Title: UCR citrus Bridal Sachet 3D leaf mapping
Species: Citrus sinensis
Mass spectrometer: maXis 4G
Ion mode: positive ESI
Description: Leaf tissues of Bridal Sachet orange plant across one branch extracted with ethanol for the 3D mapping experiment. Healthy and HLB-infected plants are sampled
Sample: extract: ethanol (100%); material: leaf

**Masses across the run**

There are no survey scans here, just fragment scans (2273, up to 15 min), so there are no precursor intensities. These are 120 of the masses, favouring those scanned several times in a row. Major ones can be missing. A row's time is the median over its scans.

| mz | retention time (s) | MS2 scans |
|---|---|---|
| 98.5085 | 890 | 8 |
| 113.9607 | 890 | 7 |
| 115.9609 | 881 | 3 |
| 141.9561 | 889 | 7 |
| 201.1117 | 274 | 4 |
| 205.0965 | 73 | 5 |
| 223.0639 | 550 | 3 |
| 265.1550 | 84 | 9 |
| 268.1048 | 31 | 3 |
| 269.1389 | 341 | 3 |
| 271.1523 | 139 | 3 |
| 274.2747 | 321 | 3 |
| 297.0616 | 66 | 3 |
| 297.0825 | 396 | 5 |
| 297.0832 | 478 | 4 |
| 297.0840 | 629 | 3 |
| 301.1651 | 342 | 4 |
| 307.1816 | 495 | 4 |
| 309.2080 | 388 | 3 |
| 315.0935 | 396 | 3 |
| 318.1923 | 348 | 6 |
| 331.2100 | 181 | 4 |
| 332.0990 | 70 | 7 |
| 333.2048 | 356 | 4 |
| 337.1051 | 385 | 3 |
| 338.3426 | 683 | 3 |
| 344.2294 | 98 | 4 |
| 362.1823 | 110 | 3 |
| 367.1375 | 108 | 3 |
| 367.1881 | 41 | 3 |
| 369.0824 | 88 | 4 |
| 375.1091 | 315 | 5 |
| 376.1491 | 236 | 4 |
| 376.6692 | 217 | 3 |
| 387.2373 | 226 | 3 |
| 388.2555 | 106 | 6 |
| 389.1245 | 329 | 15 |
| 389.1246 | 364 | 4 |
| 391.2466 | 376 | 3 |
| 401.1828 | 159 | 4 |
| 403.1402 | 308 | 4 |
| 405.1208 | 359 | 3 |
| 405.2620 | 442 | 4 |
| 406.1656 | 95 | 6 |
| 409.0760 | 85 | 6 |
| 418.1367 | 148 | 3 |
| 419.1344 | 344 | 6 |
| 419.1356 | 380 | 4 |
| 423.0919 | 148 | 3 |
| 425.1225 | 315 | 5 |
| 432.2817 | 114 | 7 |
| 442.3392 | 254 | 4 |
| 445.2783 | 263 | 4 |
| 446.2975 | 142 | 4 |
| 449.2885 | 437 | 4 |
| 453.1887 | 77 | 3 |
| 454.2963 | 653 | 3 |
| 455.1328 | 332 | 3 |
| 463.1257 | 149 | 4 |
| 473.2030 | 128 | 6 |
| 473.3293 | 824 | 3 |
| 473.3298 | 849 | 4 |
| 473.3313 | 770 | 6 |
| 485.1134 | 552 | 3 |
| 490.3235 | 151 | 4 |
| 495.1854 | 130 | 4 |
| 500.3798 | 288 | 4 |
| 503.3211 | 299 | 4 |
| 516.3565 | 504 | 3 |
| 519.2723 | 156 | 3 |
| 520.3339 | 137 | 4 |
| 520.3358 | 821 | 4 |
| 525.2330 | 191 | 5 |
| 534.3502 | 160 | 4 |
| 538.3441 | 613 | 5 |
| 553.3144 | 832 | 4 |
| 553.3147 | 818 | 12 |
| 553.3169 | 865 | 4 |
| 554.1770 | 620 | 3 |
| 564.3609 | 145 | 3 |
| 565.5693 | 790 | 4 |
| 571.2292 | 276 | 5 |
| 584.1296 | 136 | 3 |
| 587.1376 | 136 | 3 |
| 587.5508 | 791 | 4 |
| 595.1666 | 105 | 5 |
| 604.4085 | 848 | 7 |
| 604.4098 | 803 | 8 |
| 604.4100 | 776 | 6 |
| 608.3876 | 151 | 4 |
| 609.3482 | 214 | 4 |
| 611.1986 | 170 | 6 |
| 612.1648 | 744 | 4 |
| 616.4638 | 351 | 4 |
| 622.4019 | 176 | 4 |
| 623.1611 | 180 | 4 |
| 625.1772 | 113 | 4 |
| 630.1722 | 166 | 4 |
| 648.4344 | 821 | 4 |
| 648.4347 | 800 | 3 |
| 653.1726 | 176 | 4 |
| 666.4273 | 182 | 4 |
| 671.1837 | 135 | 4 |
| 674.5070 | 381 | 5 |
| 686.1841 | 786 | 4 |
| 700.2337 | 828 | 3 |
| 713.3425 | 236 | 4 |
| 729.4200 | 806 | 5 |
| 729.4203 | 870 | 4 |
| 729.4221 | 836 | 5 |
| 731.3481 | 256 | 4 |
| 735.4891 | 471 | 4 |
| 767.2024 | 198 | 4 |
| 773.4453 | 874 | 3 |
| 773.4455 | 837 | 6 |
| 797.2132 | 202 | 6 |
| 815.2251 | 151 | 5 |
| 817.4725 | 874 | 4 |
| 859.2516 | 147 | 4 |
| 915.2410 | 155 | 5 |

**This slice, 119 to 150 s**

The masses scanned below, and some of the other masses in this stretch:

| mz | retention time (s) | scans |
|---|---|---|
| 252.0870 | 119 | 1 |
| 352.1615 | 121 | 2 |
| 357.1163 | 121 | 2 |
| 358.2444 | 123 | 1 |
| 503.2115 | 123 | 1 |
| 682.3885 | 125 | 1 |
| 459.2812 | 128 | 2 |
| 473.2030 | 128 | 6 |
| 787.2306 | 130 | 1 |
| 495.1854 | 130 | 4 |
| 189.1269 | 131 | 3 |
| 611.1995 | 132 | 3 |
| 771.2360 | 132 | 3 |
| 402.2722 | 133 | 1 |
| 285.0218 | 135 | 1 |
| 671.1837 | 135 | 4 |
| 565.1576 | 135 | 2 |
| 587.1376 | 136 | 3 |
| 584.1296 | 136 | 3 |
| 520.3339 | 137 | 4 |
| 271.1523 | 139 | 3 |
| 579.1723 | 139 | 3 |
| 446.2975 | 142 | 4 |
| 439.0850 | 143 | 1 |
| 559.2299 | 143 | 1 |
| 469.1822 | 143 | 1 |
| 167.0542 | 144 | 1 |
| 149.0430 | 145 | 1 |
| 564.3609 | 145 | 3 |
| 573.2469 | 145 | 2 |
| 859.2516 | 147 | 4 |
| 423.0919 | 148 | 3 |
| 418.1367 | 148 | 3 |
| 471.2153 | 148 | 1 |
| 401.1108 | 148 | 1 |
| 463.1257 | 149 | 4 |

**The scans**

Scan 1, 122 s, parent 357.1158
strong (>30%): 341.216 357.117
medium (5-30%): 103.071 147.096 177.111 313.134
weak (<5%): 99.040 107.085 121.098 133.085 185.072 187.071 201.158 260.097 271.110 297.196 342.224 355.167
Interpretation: Tentative composition C14H22NaO9+. This ion alone may not settle the call.

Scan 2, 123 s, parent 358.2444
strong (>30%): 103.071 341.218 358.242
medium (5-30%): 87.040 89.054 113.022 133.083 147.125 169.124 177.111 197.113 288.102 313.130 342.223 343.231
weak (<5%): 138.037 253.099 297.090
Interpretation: Mass differences fit NH3 to 341.218. C15H36NO8+; most likely C15H32O8 as [M+NH4]+. No structure assigned. This scan alone may not settle the call.
Chance of each structure for C15H32O8 [M+NH4]+:
  COCCOCCOCCOCCOCCOCCOCCO: 0.40
  OCCCOCCOCCOCCOCCOCCOCCO: 0.22
  CC(O)COCCOCCOCCOCCOCCOCCO: 0.03
  not listed: 0.35

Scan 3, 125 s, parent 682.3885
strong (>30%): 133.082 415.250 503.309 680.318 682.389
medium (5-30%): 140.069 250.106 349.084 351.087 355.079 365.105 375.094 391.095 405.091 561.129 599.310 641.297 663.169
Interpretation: The ion is C28H60NO17+. This scan alone may not settle the call.

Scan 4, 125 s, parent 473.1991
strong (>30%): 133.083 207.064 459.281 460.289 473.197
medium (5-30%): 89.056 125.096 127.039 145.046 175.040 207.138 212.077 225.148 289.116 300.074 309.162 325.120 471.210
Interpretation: Tentative composition C22H33O11+. This scan alone may not settle the call. Much of the strong signal is not assigned to this ion.

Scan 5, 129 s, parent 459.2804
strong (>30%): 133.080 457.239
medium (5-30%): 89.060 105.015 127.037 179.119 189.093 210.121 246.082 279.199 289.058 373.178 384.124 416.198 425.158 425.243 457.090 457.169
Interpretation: The ion is C20H43O11+. This scan alone may not settle the call. Much of the strong signal is not assigned to this ion.

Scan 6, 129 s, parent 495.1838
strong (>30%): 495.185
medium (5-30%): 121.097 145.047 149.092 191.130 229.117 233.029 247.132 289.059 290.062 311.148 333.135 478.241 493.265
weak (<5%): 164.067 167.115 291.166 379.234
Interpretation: Tentative composition C24H31O11+. This scan alone may not settle the call.

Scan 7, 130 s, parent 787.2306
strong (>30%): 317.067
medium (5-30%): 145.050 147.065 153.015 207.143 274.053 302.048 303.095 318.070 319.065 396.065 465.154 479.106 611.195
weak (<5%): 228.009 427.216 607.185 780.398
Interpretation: C34H43O21+; most likely C34H42O21 as [M+H]+. No structure assigned.
Chance of each structure for C34H42O21 [M+H]+:
  COc1cc(-c2oc3cc(O)cc(O)c3c(=O)c2OC2OC(COC3OC(C)C(O)C(O)C3O)C(O)C(O)C2OC2OC(CO)C(O)C(O)C2O)ccc1O: 0.07
  COc1cc(-c2oc3cc(O)cc(O)c3c(=O)c2OC2OC(COC3OC(CO)C(O)C(O)C3O)C(O)C(O)C2OC2OC(C)C(O)C(O)C2O)ccc1O: 0.05
  not listed: 0.88

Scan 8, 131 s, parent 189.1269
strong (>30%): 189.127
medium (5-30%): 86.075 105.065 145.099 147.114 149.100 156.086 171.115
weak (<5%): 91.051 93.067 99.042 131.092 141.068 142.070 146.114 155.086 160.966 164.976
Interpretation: Mass differences fit H2O to 171.115. The ion is C13H17O+. This scan alone may not settle the call.

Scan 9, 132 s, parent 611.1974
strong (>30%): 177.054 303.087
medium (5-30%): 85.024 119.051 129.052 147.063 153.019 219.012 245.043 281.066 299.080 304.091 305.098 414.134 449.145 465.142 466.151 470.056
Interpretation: Mass differences fit C6H10O4 to 465.142, C6H10O5 to 449.145. Fragments: 465.142 C22H25O11+, 303.087 C16H15O6+, 177.054 C10H9O3+, 153.019 C7H5O4+. [M+H]+ of C28H34O15; probably Hesperidin, COc1ccc(C2CC(=O)c3c(O)cc(OC4OC(COC5OC(C)C(O)C(O)C5O)C(O)C(O)C4O)cc3O2)cc1O or a near isomer.
Chance of each structure for C28H34O15 [M+H]+:
  Hesperidin, COc1ccc(C2CC(=O)c3c(O)cc(OC4OC(COC5OC(C)C(O)C(O)C5O)C(O)C(O)C4O)cc3O2)cc1O: 0.11
  COc1ccc(C2CC(=O)c3c(O)cc(OC4OC(C)C(O)C(O)C4OC4OC(CO)C(O)C(O)C4O)cc3O2)cc1O: 0.08
  COc1cc(O)cc(C2CC(=O)c3c(O)cc(OC4OC(CO)C(O)C(O)C4OC4OC(C)C(O)C(O)C4O)cc3O2)c1: 0.05
  Neohesperidin, COc1ccc(C2CC(=O)c3c(O)cc(OC4OC(CO)C(O)C(O)C4OC4OC(C)C(O)C(O)C4O)cc3O2)cc1O: 0.04
  not listed: 0.72

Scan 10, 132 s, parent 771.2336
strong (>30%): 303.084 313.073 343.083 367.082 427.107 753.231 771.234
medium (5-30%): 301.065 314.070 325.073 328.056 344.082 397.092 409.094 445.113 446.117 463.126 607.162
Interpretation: Tentatively 7-O-[alpha-rhamnosyl-(1->2)-glucosyl]isoscoparin, COc1cc(-c2cc(=O)c3c(O)c(C4OC(CO)C(O)C(O)C4O)c(OC4OC(CO)C(O)C(O)C4OC4OC(C)C(O)C(O)C4O)cc3o2)ccc1O or a related isomer (C34H42O20, [M+H]+). Class: Flavonoids.

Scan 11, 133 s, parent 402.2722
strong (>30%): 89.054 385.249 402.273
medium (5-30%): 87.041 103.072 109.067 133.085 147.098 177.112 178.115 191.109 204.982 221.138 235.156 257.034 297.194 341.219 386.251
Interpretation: Tentative composition C17H40NO9+. This scan alone may not settle the call.

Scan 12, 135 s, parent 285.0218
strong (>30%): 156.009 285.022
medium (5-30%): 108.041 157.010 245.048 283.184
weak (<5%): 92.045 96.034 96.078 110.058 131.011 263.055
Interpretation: Tentatively Sulfaclozine, Nc1ccc(S(=O)(=O)Nc2cncc(Cl)n2)cc1 or a related isomer (C10H9ClN4O2S, [M+H]+).
Chance of each structure for C10H9ClN4O2S [M+H]+:
  Sulfaclozine, Nc1ccc(S(=O)(=O)Nc2cncc(Cl)n2)cc1: 0.09
  Sulfachloropyridazine, Nc1ccc(S(=O)(=O)Nc2ccc(Cl)nn2)cc1: 0.09
  not listed: 0.82

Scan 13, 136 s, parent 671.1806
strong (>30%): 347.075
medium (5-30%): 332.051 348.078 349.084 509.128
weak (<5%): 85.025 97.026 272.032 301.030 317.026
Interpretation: Mass differences fit C12H20O10 to 347.075. C29H35O18+; most likely C29H34O18 as [M+H]+. No structure assigned.
Chance of each structure for C29H34O18 [M+H]+:
  COc1cc(-c2oc3cc(O)c(OC)c(O)c3c(=O)c2OC2OC(COC3OC(CO)C(O)C(O)C3O)C(O)C(O)C2O)ccc1O: 0.08
  Limocitrin 3-O-sophoroside, COc1cc(-c2oc3c(OC)c(O)cc(O)c3c(=O)c2OC2OC(CO)C(O)C(O)C2OC2OC(CO)C(O)C(O)C2O)ccc1O: 0.03
  COc1cc(-c2oc3c(OC)c(O)cc(O)c3c(=O)c2OC2OC(COC3OC(CO)C(O)C(O)C3O)C(O)C(O)C2O)ccc1O (in silico): 0.03
  not listed: 0.86

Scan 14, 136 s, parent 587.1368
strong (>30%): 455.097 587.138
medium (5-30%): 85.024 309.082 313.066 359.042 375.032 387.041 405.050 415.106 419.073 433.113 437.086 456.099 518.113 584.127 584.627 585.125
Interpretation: Mass differences fit C5H8O4 to 455.097. Tentative composition C26H28NaO14+.
Chance of each structure for C26H28O14 [M+Na]+:
  O=c1cc(-c2ccc(O)cc2)oc2c(C3OC(CO)C(O)C(O)C3OC3OC(CO)C(O)C3O)c(O)cc(O)c12: 0.15
  Isovitexin 2''-O-arabinoside, O=c1cc(-c2ccc(O)cc2)oc2cc(O)c(C3OC(CO)C(O)C(O)C3OC3OCC(O)C(O)C3O)c(O)c12: 0.05
  not listed: 0.80

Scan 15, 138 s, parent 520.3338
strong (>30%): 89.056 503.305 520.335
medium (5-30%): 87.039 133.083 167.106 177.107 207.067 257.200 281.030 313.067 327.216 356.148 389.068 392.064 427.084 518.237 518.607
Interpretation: Mass differences fit NH3 to 503.305. Fragments: 503.305 C22H47O12+, 167.106 C10H15O2+. Tentatively undecaethylene glycol, OCCOCCOCCOCCOCCOCCOCCOCCOCCOCCOCCO or a related isomer (C22H46O12, [M+NH4]+).

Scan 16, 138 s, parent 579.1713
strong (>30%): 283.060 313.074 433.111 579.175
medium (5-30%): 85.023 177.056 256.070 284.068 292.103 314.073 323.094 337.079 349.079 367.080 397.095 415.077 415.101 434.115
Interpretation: Mass differences fit C6H10O4 to 433.111. No confident formula. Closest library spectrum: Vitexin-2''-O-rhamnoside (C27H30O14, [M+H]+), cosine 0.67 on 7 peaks; too weak to name it. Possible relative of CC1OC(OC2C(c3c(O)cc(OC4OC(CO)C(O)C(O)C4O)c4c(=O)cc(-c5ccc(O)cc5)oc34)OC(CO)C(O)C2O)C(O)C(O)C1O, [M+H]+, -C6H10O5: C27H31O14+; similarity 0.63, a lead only.

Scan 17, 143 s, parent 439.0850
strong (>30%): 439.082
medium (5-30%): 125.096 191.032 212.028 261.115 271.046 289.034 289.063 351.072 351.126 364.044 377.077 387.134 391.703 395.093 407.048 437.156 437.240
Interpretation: Mass differences fit CO2 to 395.093. The ion is C17H20NaO12+. This ion alone may not settle the call.

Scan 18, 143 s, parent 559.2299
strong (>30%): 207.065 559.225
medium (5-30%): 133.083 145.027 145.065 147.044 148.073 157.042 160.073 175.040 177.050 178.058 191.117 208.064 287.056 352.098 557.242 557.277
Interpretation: C28H35N2O10+; most likely C28H34N2O10 as [M+H]+. No structure assigned. This scan alone may not settle the call.
Chance of each structure for C28H34N2O10 [M+H]+:
  CNCCc1c[nH]c2ccc(OC3OC(COC(=O)C=Cc4cc(OC)c(O)c(OC)c4)C(O)C(O)C3O)cc12 (in silico): 0.12
  not listed: 0.88

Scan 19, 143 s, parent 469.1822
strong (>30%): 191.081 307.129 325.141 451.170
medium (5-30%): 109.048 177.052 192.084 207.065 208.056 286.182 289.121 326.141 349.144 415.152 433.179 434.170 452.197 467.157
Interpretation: Mass differences fit H2O to 451.170, 3 H2O to 415.152, C6H10O5 to 307.129, C6H12O6 to 289.121. Small ions: 109.048 C3H9O4+. Candidate ion formulas, none certain: C22H33N2O5S2+, score 0.19. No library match.

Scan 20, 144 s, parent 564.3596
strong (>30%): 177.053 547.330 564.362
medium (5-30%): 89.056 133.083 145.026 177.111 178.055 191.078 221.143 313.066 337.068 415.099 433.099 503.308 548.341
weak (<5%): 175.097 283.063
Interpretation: Mass differences fit NH3 to 547.330. Tentatively dodecaethylene glycol, OCCOCCOCCOCCOCCOCCOCCOCCOCCOCCOCCOCCO (C24H50O13, [M+NH4]+).
Chance of each structure for C24H50O13 [M+NH4]+:
  dodecaethylene glycol, OCCOCCOCCOCCOCCOCCOCCOCCOCCOCCOCCOCCO: 0.68
  not listed: 0.32

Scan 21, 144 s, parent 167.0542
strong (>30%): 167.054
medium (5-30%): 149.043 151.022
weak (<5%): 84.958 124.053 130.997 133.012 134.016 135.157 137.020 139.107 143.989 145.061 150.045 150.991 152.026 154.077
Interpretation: Mass differences fit H2O to 149.043. C5H11O6+; most likely C5H10O6 as [M+H]+. No structure assigned. This scan alone may not settle the call.
Chance of each structure for C5H10O6 [M+H]+:
  Xylonic acid, O=C(O)C(O)C(O)C(O)CO: 0.24
  Xylan,Birch, OC1OC(O)C(O)C(O)C1O: 0.05
  not listed: 0.71

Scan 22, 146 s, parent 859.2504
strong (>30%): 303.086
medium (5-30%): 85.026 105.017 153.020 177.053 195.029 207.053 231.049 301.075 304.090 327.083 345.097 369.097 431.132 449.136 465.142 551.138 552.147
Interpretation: Fragment formulas: 345.097 C18H17O7+, 303.086 C16H15O6+. C37H47O23+; most likely C37H46O23 as [M+H]+. No structure assigned.

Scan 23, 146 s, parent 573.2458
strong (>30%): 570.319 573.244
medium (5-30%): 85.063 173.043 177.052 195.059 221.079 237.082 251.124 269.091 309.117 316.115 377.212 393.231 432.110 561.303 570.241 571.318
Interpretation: Tentative composition C29H37N2O10+. This scan alone may not settle the call.

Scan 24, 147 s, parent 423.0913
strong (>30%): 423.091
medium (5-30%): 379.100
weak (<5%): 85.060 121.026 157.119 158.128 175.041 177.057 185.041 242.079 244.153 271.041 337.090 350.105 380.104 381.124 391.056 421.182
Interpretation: Mass differences fit CO2 to 379.100. Tentative composition C17H20NaO11+. This scan alone may not settle the call.

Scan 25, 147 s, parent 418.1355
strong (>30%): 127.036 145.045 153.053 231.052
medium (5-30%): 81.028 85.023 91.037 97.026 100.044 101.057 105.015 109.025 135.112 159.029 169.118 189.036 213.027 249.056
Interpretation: Tentative composition C17H24NO11+. This scan alone may not settle the call. Much of the strong signal is not assigned to this ion.

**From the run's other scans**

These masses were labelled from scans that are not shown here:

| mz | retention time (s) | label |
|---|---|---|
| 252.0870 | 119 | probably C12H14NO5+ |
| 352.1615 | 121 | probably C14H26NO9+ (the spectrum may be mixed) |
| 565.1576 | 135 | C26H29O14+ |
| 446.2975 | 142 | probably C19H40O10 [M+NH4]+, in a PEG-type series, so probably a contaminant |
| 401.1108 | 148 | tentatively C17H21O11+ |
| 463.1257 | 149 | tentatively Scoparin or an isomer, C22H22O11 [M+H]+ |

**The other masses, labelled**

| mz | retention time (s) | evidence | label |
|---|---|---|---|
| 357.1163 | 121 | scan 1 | tentatively C14H22NaO9+ |
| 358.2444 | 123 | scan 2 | probably C15H32O8 [M+NH4]+, in a PEG-type series, so probably a contaminant |
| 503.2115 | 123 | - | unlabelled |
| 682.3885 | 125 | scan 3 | probably C28H60NO17+ |
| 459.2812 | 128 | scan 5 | probably C20H43O11+ (the spectrum may be mixed) |
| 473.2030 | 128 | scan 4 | tentatively C22H33O11+ (the spectrum may be mixed) |
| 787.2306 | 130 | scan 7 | probably C34H42O21 [M+H]+ |
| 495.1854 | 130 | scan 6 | tentatively C24H31O11+ |
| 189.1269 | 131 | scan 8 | probably C13H17O+ |
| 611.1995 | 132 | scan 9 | likely Hesperidin or an isomer, C28H34O15 [M+H]+ |
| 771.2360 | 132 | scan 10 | tentatively 7-O-[alpha-rhamnosyl-(1->2)-glucosyl]isoscoparin or an isomer, C34H42O20 [M+H]+ |
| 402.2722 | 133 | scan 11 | tentatively C17H40NO9+, in a PEG-type series, so probably a contaminant |
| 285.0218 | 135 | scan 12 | tentatively Sulfaclozine or an isomer, C10H9ClN4O2S [M+H]+, often an added standard |
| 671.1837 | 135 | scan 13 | probably C29H34O18 [M+H]+ |
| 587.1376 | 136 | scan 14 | tentatively C26H28NaO14+ |
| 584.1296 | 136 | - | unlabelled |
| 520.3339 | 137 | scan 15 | tentatively undecaethylene glycol or an isomer, C22H46O12 [M+NH4]+, usually a lab contaminant |
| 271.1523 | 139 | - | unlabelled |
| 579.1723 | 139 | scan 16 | unlabelled |
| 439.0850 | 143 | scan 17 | probably C17H20NaO12+ |
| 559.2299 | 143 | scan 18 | probably C28H34N2O10 [M+H]+ |
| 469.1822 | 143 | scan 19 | unlabelled |
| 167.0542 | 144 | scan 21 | probably C5H10O6 [M+H]+ |
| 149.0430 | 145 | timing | probably [M+H-H2O]+ of the molecule that gives 167.0542 (C5H10O6) |
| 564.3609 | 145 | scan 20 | tentatively dodecaethylene glycol, C24H50O13 [M+NH4]+, usually a lab contaminant |
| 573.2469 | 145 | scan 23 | tentatively C29H37N2O10+ |
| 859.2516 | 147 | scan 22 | probably C37H46O23 [M+H]+ |
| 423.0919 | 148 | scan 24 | tentatively C17H20NaO11+ |
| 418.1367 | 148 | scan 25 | tentatively C17H24NO11+ (the spectrum may be mixed) |
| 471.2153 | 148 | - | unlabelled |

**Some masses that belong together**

- At 144 s, 2 masses probably come from one molecule, C5H10O6: 167.0542 [M+H]+ and 149.0430 [M+H-H2O]+.